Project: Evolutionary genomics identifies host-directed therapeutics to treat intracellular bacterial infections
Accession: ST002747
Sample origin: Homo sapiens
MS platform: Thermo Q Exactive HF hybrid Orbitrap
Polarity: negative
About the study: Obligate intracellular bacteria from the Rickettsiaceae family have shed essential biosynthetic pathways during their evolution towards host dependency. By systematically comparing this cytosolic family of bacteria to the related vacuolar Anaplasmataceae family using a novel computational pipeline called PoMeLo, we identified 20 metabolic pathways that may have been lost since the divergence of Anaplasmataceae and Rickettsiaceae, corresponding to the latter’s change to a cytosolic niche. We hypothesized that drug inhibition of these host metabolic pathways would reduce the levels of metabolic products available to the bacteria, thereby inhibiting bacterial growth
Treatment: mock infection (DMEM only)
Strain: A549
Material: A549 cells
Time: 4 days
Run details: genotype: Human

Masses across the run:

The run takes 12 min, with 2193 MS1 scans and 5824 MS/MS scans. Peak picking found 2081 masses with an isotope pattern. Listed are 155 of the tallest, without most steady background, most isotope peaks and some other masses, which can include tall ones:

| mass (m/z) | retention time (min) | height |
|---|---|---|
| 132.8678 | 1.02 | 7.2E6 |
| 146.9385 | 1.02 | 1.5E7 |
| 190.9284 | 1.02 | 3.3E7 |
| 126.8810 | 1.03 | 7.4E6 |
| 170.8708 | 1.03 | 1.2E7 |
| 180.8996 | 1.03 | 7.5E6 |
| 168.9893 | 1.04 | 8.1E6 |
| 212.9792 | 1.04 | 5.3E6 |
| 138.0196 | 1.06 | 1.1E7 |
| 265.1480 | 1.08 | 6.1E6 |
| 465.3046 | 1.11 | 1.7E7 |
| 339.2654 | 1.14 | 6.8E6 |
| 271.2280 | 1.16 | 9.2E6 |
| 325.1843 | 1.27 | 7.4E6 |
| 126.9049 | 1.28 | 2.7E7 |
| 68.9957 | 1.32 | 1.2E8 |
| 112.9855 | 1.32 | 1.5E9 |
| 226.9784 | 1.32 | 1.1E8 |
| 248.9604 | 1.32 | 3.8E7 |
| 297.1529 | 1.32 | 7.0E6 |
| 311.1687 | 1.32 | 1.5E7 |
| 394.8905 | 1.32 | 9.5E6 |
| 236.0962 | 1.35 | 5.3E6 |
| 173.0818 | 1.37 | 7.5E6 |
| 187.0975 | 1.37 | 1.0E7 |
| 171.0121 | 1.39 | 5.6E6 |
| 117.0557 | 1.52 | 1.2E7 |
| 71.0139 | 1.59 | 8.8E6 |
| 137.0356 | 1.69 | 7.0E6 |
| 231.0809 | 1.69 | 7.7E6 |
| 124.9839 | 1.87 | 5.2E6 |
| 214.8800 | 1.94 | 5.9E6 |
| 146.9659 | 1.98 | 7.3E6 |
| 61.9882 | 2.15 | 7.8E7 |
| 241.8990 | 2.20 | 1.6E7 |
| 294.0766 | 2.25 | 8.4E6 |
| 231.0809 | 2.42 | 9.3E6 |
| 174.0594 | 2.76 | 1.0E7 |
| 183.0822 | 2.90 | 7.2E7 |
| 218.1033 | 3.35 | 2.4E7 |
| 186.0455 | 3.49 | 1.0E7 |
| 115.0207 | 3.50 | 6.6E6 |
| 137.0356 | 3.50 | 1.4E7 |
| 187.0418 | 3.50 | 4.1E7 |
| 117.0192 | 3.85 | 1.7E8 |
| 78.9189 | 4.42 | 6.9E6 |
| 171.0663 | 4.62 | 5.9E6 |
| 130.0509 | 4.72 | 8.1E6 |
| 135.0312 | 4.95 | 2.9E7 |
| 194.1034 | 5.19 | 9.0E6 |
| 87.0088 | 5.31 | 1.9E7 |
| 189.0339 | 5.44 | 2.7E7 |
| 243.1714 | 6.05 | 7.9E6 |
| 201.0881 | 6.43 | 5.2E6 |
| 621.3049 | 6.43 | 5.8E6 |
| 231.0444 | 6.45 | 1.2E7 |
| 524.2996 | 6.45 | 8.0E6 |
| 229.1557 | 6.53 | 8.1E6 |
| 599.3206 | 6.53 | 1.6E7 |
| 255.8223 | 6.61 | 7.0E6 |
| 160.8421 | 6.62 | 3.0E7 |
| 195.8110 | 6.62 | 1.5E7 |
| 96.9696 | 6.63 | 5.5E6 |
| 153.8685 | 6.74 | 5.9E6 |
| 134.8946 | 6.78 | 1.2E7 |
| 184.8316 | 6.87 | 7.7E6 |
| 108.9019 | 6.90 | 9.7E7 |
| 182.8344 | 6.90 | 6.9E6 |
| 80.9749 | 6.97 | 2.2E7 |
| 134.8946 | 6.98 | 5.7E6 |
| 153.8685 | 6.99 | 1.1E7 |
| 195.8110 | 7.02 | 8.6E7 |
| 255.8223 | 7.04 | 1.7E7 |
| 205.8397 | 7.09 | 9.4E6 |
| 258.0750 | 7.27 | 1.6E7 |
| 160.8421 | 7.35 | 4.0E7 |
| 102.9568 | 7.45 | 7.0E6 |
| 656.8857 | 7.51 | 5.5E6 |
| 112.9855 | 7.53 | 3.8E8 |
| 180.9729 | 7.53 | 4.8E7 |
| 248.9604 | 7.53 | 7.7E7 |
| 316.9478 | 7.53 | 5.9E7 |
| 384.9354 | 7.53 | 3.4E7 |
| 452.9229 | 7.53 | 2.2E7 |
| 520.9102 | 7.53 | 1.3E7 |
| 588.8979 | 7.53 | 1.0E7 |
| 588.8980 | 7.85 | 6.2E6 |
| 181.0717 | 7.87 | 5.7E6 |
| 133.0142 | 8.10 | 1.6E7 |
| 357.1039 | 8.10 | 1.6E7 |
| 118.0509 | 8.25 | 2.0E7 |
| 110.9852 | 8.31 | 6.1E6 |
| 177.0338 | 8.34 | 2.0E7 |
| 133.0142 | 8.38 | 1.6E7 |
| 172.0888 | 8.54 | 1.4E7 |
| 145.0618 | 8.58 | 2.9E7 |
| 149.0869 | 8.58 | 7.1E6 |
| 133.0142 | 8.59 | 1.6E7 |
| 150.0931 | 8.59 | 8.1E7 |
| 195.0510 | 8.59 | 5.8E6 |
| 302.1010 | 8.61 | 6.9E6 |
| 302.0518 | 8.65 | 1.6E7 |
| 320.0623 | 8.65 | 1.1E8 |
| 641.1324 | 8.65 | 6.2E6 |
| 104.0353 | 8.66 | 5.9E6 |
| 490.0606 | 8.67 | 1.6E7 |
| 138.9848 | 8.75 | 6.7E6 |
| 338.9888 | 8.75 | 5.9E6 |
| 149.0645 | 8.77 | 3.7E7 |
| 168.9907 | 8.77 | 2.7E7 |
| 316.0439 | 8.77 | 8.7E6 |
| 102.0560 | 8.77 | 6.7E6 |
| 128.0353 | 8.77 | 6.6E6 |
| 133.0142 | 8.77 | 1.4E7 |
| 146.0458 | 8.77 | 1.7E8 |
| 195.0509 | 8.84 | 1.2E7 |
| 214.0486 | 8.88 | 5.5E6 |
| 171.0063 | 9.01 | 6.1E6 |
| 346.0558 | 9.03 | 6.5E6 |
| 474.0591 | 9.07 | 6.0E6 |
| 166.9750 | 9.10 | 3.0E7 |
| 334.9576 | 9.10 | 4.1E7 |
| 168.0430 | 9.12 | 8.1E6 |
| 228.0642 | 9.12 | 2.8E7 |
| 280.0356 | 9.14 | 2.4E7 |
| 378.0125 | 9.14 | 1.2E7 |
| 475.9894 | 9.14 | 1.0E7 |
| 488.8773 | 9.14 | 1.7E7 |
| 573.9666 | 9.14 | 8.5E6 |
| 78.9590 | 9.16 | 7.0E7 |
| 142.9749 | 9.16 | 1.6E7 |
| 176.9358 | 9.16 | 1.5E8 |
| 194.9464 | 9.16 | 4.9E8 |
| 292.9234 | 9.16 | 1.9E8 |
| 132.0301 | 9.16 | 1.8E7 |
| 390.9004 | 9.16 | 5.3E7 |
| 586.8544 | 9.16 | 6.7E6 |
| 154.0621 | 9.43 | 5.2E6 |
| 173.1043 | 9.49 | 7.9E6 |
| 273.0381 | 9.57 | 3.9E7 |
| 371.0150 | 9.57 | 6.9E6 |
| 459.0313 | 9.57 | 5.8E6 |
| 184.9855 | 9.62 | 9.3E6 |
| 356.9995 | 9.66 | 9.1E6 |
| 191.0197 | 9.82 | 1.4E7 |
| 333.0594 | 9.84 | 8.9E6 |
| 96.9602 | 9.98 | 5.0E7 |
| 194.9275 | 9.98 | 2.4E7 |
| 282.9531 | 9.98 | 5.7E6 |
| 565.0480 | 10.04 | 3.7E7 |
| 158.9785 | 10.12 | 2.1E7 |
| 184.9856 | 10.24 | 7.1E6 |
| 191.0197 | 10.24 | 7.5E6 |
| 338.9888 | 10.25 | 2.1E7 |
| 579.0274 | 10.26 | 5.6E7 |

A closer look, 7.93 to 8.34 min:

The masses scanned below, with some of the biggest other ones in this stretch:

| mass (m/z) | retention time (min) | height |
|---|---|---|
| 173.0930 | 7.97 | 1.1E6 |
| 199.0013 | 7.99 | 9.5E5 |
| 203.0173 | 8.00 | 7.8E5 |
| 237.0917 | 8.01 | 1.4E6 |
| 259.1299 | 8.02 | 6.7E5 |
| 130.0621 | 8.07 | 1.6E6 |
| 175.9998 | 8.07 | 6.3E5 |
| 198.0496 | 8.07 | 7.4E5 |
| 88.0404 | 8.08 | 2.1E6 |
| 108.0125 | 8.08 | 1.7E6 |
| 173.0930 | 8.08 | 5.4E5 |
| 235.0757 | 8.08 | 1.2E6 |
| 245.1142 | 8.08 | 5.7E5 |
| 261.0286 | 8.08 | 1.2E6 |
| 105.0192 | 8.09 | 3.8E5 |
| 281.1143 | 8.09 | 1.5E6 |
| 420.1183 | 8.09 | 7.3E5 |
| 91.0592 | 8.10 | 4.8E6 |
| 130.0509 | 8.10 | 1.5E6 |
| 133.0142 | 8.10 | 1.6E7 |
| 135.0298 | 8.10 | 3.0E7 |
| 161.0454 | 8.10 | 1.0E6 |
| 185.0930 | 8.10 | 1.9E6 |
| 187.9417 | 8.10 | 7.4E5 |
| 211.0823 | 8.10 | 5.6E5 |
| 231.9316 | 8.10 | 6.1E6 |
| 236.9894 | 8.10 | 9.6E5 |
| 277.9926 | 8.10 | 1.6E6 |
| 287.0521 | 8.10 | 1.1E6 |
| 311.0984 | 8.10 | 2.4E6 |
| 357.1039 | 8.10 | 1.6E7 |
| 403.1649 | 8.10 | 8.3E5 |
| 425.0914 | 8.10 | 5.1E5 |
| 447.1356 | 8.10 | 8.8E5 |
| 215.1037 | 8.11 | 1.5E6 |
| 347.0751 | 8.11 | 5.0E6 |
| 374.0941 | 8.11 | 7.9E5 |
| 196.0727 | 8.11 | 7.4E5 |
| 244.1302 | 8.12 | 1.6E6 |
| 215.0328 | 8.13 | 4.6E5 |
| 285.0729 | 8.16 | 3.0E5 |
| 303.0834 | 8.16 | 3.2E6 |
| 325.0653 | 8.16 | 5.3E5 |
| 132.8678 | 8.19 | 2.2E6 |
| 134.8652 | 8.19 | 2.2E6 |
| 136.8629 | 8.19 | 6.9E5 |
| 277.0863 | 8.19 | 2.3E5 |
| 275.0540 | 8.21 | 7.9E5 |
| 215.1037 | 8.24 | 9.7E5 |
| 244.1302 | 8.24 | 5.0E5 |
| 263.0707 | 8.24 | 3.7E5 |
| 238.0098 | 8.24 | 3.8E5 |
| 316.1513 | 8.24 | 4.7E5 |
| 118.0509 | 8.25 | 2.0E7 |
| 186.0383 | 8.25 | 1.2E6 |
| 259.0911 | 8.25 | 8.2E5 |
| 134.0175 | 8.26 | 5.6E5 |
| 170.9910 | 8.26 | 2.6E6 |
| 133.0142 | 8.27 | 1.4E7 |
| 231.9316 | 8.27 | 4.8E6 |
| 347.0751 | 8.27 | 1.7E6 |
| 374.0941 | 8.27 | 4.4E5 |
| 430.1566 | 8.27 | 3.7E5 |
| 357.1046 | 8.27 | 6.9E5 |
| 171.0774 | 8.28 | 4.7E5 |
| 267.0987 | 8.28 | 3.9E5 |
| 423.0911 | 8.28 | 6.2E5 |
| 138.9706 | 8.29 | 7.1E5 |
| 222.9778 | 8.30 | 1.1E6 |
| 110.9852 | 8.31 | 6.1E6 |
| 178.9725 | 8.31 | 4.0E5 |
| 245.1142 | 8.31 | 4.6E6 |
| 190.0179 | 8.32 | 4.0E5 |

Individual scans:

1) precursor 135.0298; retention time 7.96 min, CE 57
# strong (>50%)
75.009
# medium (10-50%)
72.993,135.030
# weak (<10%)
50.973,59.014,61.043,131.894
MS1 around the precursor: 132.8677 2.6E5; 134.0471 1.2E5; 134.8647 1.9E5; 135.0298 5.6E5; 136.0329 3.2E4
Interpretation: The ion is C4H7O5-. Estimated probability 0.99. Likely class: Organooxygen compounds.
Assigned peaks:
  135.030: C4H7O5- precursor
  75.009: C2H3O3- loss of C2H4O2
  72.993: C2HO3- loss of C2H6O2
  59.014: C2H3O2- loss of C2H4O3

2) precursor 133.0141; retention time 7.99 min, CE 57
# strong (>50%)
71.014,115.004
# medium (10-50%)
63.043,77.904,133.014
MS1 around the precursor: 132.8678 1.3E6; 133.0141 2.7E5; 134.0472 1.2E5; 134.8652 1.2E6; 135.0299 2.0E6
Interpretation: The ion is C4H5O5-. Estimated probability 1.00.
Assigned peaks:
  133.014: C4H5O5- precursor
  115.004: C4H3O4- loss of H2O
  71.014: C3H3O2- loss of CH2O3

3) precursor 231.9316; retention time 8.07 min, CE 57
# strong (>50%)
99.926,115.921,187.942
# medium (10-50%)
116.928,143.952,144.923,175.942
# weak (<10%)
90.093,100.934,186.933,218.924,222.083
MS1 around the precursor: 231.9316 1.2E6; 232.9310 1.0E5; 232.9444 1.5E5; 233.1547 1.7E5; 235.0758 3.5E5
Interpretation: Reads as inorganic or metal-containing ion. Estimated probability 0.80.

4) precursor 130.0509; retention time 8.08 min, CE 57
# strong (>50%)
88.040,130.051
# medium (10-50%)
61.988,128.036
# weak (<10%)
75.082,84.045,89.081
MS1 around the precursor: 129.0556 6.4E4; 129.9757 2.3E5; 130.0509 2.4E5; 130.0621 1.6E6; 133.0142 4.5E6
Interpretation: The ion is C5H8NO3-. Estimated probability 1.00.
Assigned peaks:
  130.051: C5H8NO3- precursor
  88.040: C3H6NO2- loss of C2H2O
  84.045: C4H6NO- loss of CH2O2

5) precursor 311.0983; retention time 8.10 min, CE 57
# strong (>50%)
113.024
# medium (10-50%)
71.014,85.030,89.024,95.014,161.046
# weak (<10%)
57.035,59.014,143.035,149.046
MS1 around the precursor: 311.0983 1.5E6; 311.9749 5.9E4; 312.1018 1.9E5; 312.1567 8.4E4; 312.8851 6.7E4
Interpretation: Ion C11H19O10-, likely [M-H]- of C11H20O10; structure open. Estimated probability 0.93. Likely class: Organooxygen compounds.
Ranked candidates for C11H20O10 [M-H]-:
  Arabino-galactose, OCC1OC(O)C(O)C(OC2OCC(O)C(O)C2O)C1O, p=0.14
  beta-Gal-(1->3)-Ara, OCC1OC(OC2C(O)COC(O)C2O)C(O)C(O)C1O, p=0.04
  OCC(O)C1OC(OC2C(O)OCC(O)C2O)C(O)C1O, p=0.03
  not listed, p=0.79
Assigned peaks:
  161.046: C6H9O5-
  113.024: C5H5O3-
  95.014: C5H3O2-
  89.024: C3H5O3-
  85.030: C4H5O2-
  71.014: C3H3O2-
  59.014: C2H3O2-

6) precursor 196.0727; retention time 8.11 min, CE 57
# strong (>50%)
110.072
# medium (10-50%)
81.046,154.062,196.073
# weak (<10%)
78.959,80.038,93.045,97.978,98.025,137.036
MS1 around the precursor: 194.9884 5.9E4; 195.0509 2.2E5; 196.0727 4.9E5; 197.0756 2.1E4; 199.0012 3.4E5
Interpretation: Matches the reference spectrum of N-Acetylhistidine. Formula C8H11N3O3, ion [M-H]-, structure CC(O)=NC(Cc1cnc[nH]1)C(=O)O.
Assigned peaks:
  196.073: C8H10N3O3- precursor
  154.062: C6H8N3O2- loss of C2H2O
  137.036: C6H5N2O2- from *C(Cc1cnc[nH]1)C(=O)O
  110.072: C5H8N3- loss of C3H2O3
  98.025: C4H4NO2- loss of C4H6N2O
  93.045: C5H5N2-
  81.046: C4H5N2- from *Cc1cnc[nH]1

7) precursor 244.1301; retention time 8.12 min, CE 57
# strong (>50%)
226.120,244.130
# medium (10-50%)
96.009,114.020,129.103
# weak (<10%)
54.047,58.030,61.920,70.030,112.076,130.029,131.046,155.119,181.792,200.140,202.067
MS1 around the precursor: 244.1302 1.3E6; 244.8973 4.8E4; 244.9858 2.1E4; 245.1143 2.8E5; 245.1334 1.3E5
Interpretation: The ion is C10H18N3O4-. Estimated probability 1.00. Likely class: Carboxylic acids and derivatives.
Assigned peaks:
  244.130: C10H18N3O4- precursor
  226.120: C10H16N3O3- loss of H2O
  200.140: C9H18N3O2- loss of CO2
  155.119: C8H15N2O- loss of C2H3NO3
  131.046: C4H7N2O3-
  129.103: C6H13N2O-
  114.020: C4H4NO3-
  112.076: C6H10NO-
  96.009: C4H2NO2-
  70.030: C3H4NO-
  58.030: C2H4NO-

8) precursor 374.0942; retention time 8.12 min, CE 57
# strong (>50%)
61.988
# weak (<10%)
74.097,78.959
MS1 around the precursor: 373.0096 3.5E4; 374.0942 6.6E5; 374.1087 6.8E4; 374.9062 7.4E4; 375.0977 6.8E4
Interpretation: Elutes with scan 5, and together they fit one molecule, C11H20O10, as [M-H]- there and [M+NO3]- here. From this scan alone: Tentative formulas, best first: C15H21ClN3O4S- 0.15. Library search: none.

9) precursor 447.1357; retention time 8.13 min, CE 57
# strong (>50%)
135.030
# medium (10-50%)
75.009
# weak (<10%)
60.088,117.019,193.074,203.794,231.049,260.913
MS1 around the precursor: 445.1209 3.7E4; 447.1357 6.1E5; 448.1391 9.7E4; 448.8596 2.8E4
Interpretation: Tentative formulas, best first: C25H20FN2O5- 0.10. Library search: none.

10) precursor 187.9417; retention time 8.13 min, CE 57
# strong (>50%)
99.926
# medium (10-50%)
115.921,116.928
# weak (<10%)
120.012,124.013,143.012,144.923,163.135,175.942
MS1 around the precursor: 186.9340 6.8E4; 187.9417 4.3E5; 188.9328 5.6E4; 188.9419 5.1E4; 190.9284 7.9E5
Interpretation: Reads as inorganic or metal-containing ion. Estimated probability 0.80.

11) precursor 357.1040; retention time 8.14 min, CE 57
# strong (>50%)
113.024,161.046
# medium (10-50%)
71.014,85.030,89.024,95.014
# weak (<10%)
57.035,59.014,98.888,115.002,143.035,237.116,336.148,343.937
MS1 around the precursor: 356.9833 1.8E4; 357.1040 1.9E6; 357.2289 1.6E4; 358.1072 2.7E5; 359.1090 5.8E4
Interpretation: Comes out with scan 5, and together they fit one molecule, C11H20O10, as [M-H]- there and [M+HCOO]- here. So this ion is probably C12H21O12-.
Assigned peaks:
  161.046: C6H9O5-
  143.035: C6H7O4-
  113.024: C5H5O3-
  95.014: C5H3O2-
  89.024: C3H5O3-
  85.030: C4H5O2-
  71.014: C3H3O2-
  59.014: C2H3O2-
  57.035: C3H5O-

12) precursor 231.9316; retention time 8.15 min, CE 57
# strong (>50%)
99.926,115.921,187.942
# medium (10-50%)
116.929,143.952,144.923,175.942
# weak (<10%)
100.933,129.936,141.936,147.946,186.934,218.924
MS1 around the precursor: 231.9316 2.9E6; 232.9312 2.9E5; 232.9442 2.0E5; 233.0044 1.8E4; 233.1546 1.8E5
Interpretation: Reads as inorganic or metal-containing ion. Estimated probability 0.80.

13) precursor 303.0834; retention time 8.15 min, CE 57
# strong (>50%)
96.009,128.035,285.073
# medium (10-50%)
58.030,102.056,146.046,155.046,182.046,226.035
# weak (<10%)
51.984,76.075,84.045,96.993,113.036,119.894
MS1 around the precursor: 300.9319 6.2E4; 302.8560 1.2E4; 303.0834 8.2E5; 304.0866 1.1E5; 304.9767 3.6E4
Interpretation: [M-H]- of spaglumic acid (C11H16N2O8); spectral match. C(CC(=O)O)(NC(C)=O)C(=O)NC(CCC(=O)O)C(=O)O.
Assigned peaks:
  285.073: C11H13N2O7- loss of H2O
  226.035: C9H8NO6- loss of C2H7NO2
  182.046: C8H8NO4-
  155.046: C6H7N2O3-
  146.046: C5H8NO4- from *NC(CCC(=O)O)C(=O)O
  128.035: C5H6NO3- from *C(CC(=O)O)NC(C)=O
  113.036: C4H5N2O2-
  102.056: C4H8NO2-
  96.993: C4HO3-
  96.009: C4H2NO2-
  84.045: C4H6NO-
  58.030: C2H4NO-

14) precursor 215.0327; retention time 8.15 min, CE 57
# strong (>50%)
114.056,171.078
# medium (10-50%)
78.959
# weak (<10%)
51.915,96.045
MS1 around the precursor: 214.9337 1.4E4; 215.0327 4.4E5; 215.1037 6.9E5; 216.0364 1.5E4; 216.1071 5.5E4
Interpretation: Formula: undetermined. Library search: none. The spectrum may be mixed.

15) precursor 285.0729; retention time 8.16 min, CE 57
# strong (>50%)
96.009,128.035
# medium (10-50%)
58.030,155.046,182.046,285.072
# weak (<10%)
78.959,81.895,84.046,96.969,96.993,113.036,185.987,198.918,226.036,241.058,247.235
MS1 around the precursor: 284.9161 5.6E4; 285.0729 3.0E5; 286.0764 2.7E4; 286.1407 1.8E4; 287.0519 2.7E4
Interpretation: Appears at about the same time as scan 13, and the two masses fit one molecule, C11H16N2O8, as [M-H]- there and [M-H-H2O]- here. The ion is then C11H13N2O7-.
Assigned peaks:
  285.072: C11H13N2O7- precursor
  226.036: C9H8NO6- loss of C2H5NO
  182.046: C8H8NO4-
  155.046: C6H7N2O3-
  128.035: C5H6NO3-
  113.036: C4H5N2O2-
  96.009: C4H2NO2-
  84.046: C4H6NO-
  58.030: C2H4NO-

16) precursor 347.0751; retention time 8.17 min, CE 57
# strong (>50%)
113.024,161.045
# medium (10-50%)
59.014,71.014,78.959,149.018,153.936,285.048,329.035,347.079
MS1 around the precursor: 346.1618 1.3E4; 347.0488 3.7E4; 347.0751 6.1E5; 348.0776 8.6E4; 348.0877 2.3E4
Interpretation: Elutes with scan 5, and together they fit one molecule, C11H20O10, as [M-H]- there and [M+Cl]- here. That would make the ion C11H20ClO10-.
Assigned peaks:
  161.045: C6H9O5-
  113.024: C5H5O3-
  78.959: CClO2-
  71.014: C3H3O2-
  59.014: C2H3O2-

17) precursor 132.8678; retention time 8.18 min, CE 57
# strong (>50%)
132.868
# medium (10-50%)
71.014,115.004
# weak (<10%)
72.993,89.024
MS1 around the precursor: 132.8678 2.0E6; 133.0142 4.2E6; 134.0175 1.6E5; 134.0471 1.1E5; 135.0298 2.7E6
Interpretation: Formula: undetermined. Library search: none. The spectrum may be mixed.

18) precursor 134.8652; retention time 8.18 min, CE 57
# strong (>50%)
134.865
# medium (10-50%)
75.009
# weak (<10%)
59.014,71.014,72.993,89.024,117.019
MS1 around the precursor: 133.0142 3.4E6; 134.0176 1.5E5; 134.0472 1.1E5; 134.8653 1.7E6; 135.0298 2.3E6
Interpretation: Formula: undetermined. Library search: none. The spectrum may be mixed.

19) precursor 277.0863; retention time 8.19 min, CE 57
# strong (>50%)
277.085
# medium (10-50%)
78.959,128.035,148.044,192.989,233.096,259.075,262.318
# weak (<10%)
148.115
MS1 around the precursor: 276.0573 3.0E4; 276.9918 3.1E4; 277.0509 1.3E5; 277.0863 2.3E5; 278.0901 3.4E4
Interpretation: Ion C10H17N2O5S-, likely [M-H]- of C10H18N2O5S; structure open. Estimated probability 0.95.
Ranked candidates for C10H18N2O5S [M-H]-:
  Met-Glu, CSCCC(N)C(=O)NC(CCC(=O)O)C(=O)O, p=0.39
  Glu-Met, CSCCC(NC(=O)C(N)CCC(=O)O)C(=O)O, p=0.06
  gamma-Glutamylmethionine, CSCCC(NC(=O)CCC(N)C(=O)O)C(=O)O, p=0.04
  not listed, p=0.51
Assigned peaks:
  277.085: C10H17N2O5S- precursor
  259.075: C10H15N2O4S- loss of H2O
  233.096: C9H17N2O3S- loss of CO2
  148.044: C5H10NO2S-
  128.035: C5H6NO3-

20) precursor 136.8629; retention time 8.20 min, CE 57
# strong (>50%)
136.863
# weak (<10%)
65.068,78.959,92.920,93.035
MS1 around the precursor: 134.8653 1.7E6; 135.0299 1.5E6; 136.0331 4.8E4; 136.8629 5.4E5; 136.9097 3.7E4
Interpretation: Reads as inorganic or metal-containing ion. A better scan would help confirm this. Estimated probability 0.78.

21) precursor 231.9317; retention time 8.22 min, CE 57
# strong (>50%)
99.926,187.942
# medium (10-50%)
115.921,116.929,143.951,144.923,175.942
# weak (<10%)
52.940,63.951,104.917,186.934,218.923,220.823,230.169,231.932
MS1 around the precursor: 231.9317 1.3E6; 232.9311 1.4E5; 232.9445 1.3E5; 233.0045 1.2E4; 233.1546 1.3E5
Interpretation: Reads as inorganic or metal-containing ion. Estimated probability 0.80.

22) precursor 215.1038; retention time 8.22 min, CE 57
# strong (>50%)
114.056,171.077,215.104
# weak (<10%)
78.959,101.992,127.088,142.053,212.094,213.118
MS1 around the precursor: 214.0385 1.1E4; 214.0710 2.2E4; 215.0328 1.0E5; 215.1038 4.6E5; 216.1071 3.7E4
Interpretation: Ion C9H15N2O4-, likely [M-H]- of C9H16N2O4; structure open. A better scan would help confirm this. Estimated probability 0.84.
Ranked candidates for C9H16N2O4 [M-H]-:
  H-thr-pro-oh, CC(O)C(N)C(=O)N1CCCC1C(=O)O, p=0.41
  not listed, p=0.59
Assigned peaks:
  215.104: C9H15N2O4- precursor
  171.077: C7H11N2O3- loss of C2H4O
  127.088: C6H11N2O- loss of C3H4O3
  114.056: C5H8NO2-

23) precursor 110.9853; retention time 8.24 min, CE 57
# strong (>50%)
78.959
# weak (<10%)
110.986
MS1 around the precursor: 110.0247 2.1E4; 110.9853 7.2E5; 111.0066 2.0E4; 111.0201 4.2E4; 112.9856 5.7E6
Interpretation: Ion CH4O4P-, likely [M-H]- of CH5O4P; structure open. Estimated probability 0.95.
Ranked candidates for CH5O4P [M-H]-:
  Methyl dihydrogen phosphate, COP(=O)(O)O, p=0.22
  (Hydroxymethyl)phosphonic acid, O=P(O)(O)CO, p=0.18
  not listed, p=0.60
Assigned peaks:
  110.986: CH4O4P- precursor
  78.959: O3P- loss of CH4O

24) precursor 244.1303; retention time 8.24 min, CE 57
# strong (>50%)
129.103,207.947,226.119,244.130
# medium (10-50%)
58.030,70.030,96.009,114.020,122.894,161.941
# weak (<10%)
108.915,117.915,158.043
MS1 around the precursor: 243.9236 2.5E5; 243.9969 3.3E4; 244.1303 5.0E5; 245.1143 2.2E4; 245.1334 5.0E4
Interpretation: Ion C10H18N3O4-, likely [M-H]- of C10H19N3O4; structure open. Estimated probability 0.99.
Ranked candidates for C10H19N3O4 [M-H]-:
  leucylasparagine, CC(C)CC(N)C(=O)NC(CC(N)=O)C(=O)O, p=0.15
  Ile-Asn, CCC(C)C(N)C(=O)NC(CC(N)=O)C(=O)O, p=0.10
  not listed, p=0.75
Assigned peaks:
  244.130: C10H18N3O4- precursor
  226.119: C10H16N3O3- loss of H2O
  129.103: C6H13N2O-
  114.020: C4H4NO3-
  96.009: C4H2NO2-
  70.030: C3H4NO-
  58.030: C2H4NO-

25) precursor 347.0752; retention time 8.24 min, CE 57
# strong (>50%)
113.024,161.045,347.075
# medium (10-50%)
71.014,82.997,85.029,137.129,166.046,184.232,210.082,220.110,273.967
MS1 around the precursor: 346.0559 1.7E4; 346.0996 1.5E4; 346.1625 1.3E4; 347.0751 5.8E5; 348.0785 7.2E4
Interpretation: Tentative composition C11H20ClO10-. Another ion of the same compound would help confirm this. Estimated probability 0.64.
Assigned peaks:
  347.075: C11H20ClO10- precursor
  161.045: C6H9O5-
  113.024: C5H5O3-
  85.029: C4H5O2-
  71.014: C3H3O2-

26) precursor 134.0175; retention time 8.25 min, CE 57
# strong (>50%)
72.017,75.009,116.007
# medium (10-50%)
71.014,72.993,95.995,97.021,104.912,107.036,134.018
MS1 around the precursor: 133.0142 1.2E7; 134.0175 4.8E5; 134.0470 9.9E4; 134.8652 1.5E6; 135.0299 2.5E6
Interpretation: The ion is C4H5O5-. The selected precursor is its M+1 isotope peak.

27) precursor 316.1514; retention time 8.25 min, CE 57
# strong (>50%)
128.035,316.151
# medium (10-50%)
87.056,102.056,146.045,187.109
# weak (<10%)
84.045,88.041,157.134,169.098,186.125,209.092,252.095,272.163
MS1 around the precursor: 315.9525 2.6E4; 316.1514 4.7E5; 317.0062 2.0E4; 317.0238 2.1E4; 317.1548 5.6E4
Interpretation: The ion is C13H22N3O6-. Estimated probability 1.00.
Assigned peaks:
  316.151: C13H22N3O6- precursor
  187.109: C8H15N2O3-
  186.125: C8H16N3O2-
  169.098: C8H13N2O2-
  157.134: C8H17N2O-
  146.045: C5H8NO4-
  128.035: C5H6NO3-
  102.056: C4H8NO2-
  88.041: C3H6NO2-
  87.056: C3H7N2O-
  84.045: C4H6NO-

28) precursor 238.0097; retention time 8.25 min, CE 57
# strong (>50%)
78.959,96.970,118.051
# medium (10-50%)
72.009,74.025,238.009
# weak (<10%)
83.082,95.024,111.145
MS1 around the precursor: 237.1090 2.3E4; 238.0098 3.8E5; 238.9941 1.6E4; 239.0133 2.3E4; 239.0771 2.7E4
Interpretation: Formula: undetermined. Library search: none.

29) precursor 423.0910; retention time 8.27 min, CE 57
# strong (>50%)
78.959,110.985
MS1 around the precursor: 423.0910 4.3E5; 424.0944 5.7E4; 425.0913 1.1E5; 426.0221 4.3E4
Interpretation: Tentative composition C12H24O14P-. Estimated probability 0.72.
Assigned peaks:
  110.985: CH4O4P-
  78.959: O3P-

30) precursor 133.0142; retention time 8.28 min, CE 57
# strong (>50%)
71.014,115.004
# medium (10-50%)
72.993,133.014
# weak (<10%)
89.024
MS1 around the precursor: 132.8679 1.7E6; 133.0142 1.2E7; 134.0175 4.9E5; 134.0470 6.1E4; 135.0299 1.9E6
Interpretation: The ion is C4H5O5-. Estimated probability 1.00.
Assigned peaks:
  133.014: C4H5O5- precursor
  115.004: C4H3O4- loss of H2O
  89.024: C3H5O3- loss of CO2
  72.993: C2HO3- loss of C2H4O2
  71.014: C3H3O2- loss of CH2O3

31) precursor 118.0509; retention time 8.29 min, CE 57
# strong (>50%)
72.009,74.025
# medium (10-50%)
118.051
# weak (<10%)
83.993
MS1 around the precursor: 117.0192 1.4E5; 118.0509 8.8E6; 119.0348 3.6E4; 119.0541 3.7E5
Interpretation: Ion C4H8NO3-, likely [M-H]- of C4H9NO3; structure open. Estimated probability 0.98.
Ranked candidates for C4H9NO3 [M-H]-:
  threonine, CC(O)C(N)C(=O)O, p=0.11
  2,3-dihydroxybutanamide, CC(O)C(O)C(N)=O, p=0.11
  O-methylserine, COCC(N)C(=O)O, p=0.04
  not listed, p=0.74
Assigned peaks:
  118.051: C4H8NO3- precursor
  74.025: C2H4NO2- loss of C2H4O
  72.009: C2H2NO2- loss of C2H6O

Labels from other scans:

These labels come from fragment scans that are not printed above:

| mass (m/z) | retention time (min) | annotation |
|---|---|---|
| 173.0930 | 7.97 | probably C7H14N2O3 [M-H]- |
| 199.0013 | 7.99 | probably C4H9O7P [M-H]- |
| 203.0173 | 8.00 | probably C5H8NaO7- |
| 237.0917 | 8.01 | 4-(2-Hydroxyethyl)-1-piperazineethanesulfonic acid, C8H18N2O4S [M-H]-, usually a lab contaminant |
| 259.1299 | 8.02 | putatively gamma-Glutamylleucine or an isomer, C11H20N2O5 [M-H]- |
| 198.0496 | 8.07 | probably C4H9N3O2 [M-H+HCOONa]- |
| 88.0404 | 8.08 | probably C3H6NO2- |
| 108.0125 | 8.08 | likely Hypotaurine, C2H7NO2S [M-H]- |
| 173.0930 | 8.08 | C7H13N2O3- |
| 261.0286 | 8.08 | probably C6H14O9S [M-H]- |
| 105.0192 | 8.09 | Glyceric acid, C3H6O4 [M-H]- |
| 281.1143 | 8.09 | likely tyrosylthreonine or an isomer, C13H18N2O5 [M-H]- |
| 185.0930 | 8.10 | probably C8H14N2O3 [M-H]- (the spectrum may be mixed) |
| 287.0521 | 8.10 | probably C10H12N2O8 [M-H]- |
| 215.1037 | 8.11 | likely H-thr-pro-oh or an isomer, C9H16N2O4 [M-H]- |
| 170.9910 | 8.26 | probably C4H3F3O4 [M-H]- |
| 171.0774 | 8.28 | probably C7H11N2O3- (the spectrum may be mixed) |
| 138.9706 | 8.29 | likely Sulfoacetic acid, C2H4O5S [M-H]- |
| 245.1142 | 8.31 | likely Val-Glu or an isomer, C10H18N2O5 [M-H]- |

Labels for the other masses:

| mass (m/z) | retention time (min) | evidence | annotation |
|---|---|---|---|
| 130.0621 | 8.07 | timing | probably [M-H]- of the molecule that gives 198.0496 (C4H9N3O2) |
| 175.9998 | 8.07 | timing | probably [M-H+HCOONa]- of the molecule that gives 108.0125 (likely Hypotaurine) |
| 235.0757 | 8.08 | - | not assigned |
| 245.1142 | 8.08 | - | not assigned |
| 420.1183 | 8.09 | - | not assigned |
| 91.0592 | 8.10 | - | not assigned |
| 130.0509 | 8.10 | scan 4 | C5H8NO3- |
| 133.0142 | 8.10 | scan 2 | C4H5O5- |
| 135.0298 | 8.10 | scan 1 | C4H7O5- |
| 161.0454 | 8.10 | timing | probably an in-source fragment of the molecule that gives 347.0751 (C11H20O10) |
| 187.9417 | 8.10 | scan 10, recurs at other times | probably an inorganic or metal-containing ion (perhaps background, or a peak's tail) |
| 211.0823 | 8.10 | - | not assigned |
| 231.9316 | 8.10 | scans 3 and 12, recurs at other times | probably an inorganic or metal-containing ion (perhaps background, or a peak's tail) |
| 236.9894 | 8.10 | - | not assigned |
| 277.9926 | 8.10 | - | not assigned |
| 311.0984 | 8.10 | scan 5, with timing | probably [M-H]- of the molecule that gives 347.0751 (C11H20O10) |
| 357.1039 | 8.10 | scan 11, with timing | probably [M+HCOO]- of the molecule that gives 347.0751 (C11H20O10) |
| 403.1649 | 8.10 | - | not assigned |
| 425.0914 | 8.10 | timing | probably [M+CF3COO]- of the molecule that gives 347.0751 (C11H20O10) |
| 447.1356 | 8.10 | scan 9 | not assigned |
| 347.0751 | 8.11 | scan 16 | probably C11H20O10 [M+Cl]- |
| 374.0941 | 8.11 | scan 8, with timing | probably [M+NO3]- of the molecule that gives 347.0751 (C11H20O10) |
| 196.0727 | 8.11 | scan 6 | putatively N-Acetylhistidine, C8H11N3O3 [M-H]- |
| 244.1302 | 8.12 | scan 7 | C10H18N3O4- |
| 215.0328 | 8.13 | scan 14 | not assigned |
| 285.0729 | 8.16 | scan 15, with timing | probably [M-H-H2O]- of the molecule that gives 303.0834 (putatively spaglumic acid) |
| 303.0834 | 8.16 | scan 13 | putatively spaglumic acid, C11H16N2O8 [M-H]- |
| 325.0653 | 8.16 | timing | probably [M+Na-2H]- of the molecule that gives 303.0834 (putatively spaglumic acid) |
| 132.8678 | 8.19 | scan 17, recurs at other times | not assigned (perhaps background, or a peak's tail) |
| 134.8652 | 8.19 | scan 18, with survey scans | probably an isotope peak of 132.8678 |
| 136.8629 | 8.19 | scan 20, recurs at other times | probably an inorganic or metal-containing ion (perhaps background, or a peak's tail) |
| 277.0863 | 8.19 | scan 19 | probably C10H18N2O5S [M-H]- |
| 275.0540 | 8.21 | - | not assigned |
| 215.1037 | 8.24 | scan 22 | probably C9H16N2O4 [M-H]- |
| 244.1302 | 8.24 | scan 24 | probably C10H19N3O4 [M-H]- |
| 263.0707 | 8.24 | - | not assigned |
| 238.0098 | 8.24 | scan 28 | not assigned |
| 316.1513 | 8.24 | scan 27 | C13H22N3O6- |
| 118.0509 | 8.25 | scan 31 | probably C4H9NO3 [M-H]- |
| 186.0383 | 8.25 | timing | probably [M-H+HCOONa]- of the molecule that gives 118.0509 (C4H9NO3) |
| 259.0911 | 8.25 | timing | probably [2M+Na-2H]- of the molecule that gives 118.0509 (C4H9NO3) |
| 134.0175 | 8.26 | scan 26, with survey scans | probably an isotope peak of 133.0142 |
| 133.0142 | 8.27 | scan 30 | C4H5O5- |
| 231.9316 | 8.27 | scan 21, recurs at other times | probably an inorganic or metal-containing ion (perhaps background, or a peak's tail) |
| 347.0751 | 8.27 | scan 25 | tentatively C11H20ClO10-, which with 357.1046 and 374.0941 fits [M+Cl]- of C11H20O10 |
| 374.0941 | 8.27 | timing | probably [M+NO3]- of the molecule that gives 347.0751 (tentatively C11H20O10) |
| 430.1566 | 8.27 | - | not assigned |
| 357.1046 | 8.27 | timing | probably [M+HCOO]- of the molecule that gives 347.0751 (tentatively C11H20O10) |
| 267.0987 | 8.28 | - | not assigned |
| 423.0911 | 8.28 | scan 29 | tentatively C12H24O14P- |
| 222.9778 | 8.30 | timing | probably [2M-H]- of the molecule that gives 110.9852 (CH5O4P) |
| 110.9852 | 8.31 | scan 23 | probably CH5O4P [M-H]- |
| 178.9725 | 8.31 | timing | probably [M-H+HCOONa]- of the molecule that gives 110.9852 (CH5O4P) |
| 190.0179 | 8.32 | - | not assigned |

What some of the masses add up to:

- At 8.07 min, 2 masses probably come from one molecule, C4H9N3O2: 198.0496 [M-H+HCOONa]- and 130.0621 [M-H]-.
- At 8.08 min, 2 masses probably come from one molecule, likely Hypotaurine (C2H7NO2S): 108.0125 [M-H]- and 175.9998 [M-H+HCOONa]-.
- At 8.11 min, 6 masses probably come from one molecule, C11H20O10: 347.0751 [M+Cl]-, 311.0984 [M-H]-, 357.1039 [M+HCOO]-, 374.0941 [M+NO3]-, 425.0914 [M+CF3COO]- and 161.0454 fragment.
- At 8.16 min, 3 masses probably come from one molecule, putatively spaglumic acid (C11H16N2O8): 303.0834 [M-H]-, 325.0653 [M+Na-2H]- and 285.0729 [M-H-H2O]-.
- At 8.25 min, 3 masses probably come from one molecule, C4H9NO3: 118.0509 [M-H]-, 186.0383 [M-H+HCOONa]- and 259.0911 [2M+Na-2H]-.
- At 8.27 min, 3 masses probably come from one molecule, C11H20O10: 347.0751 [M+Cl]-, 357.1046 [M+HCOO]- and 374.0941 [M+NO3]-.
- At 8.31 min, 3 masses probably come from one molecule, CH5O4P: 110.9852 [M-H]-, 178.9725 [M-H+HCOONa]- and 222.9778 [2M-H]-.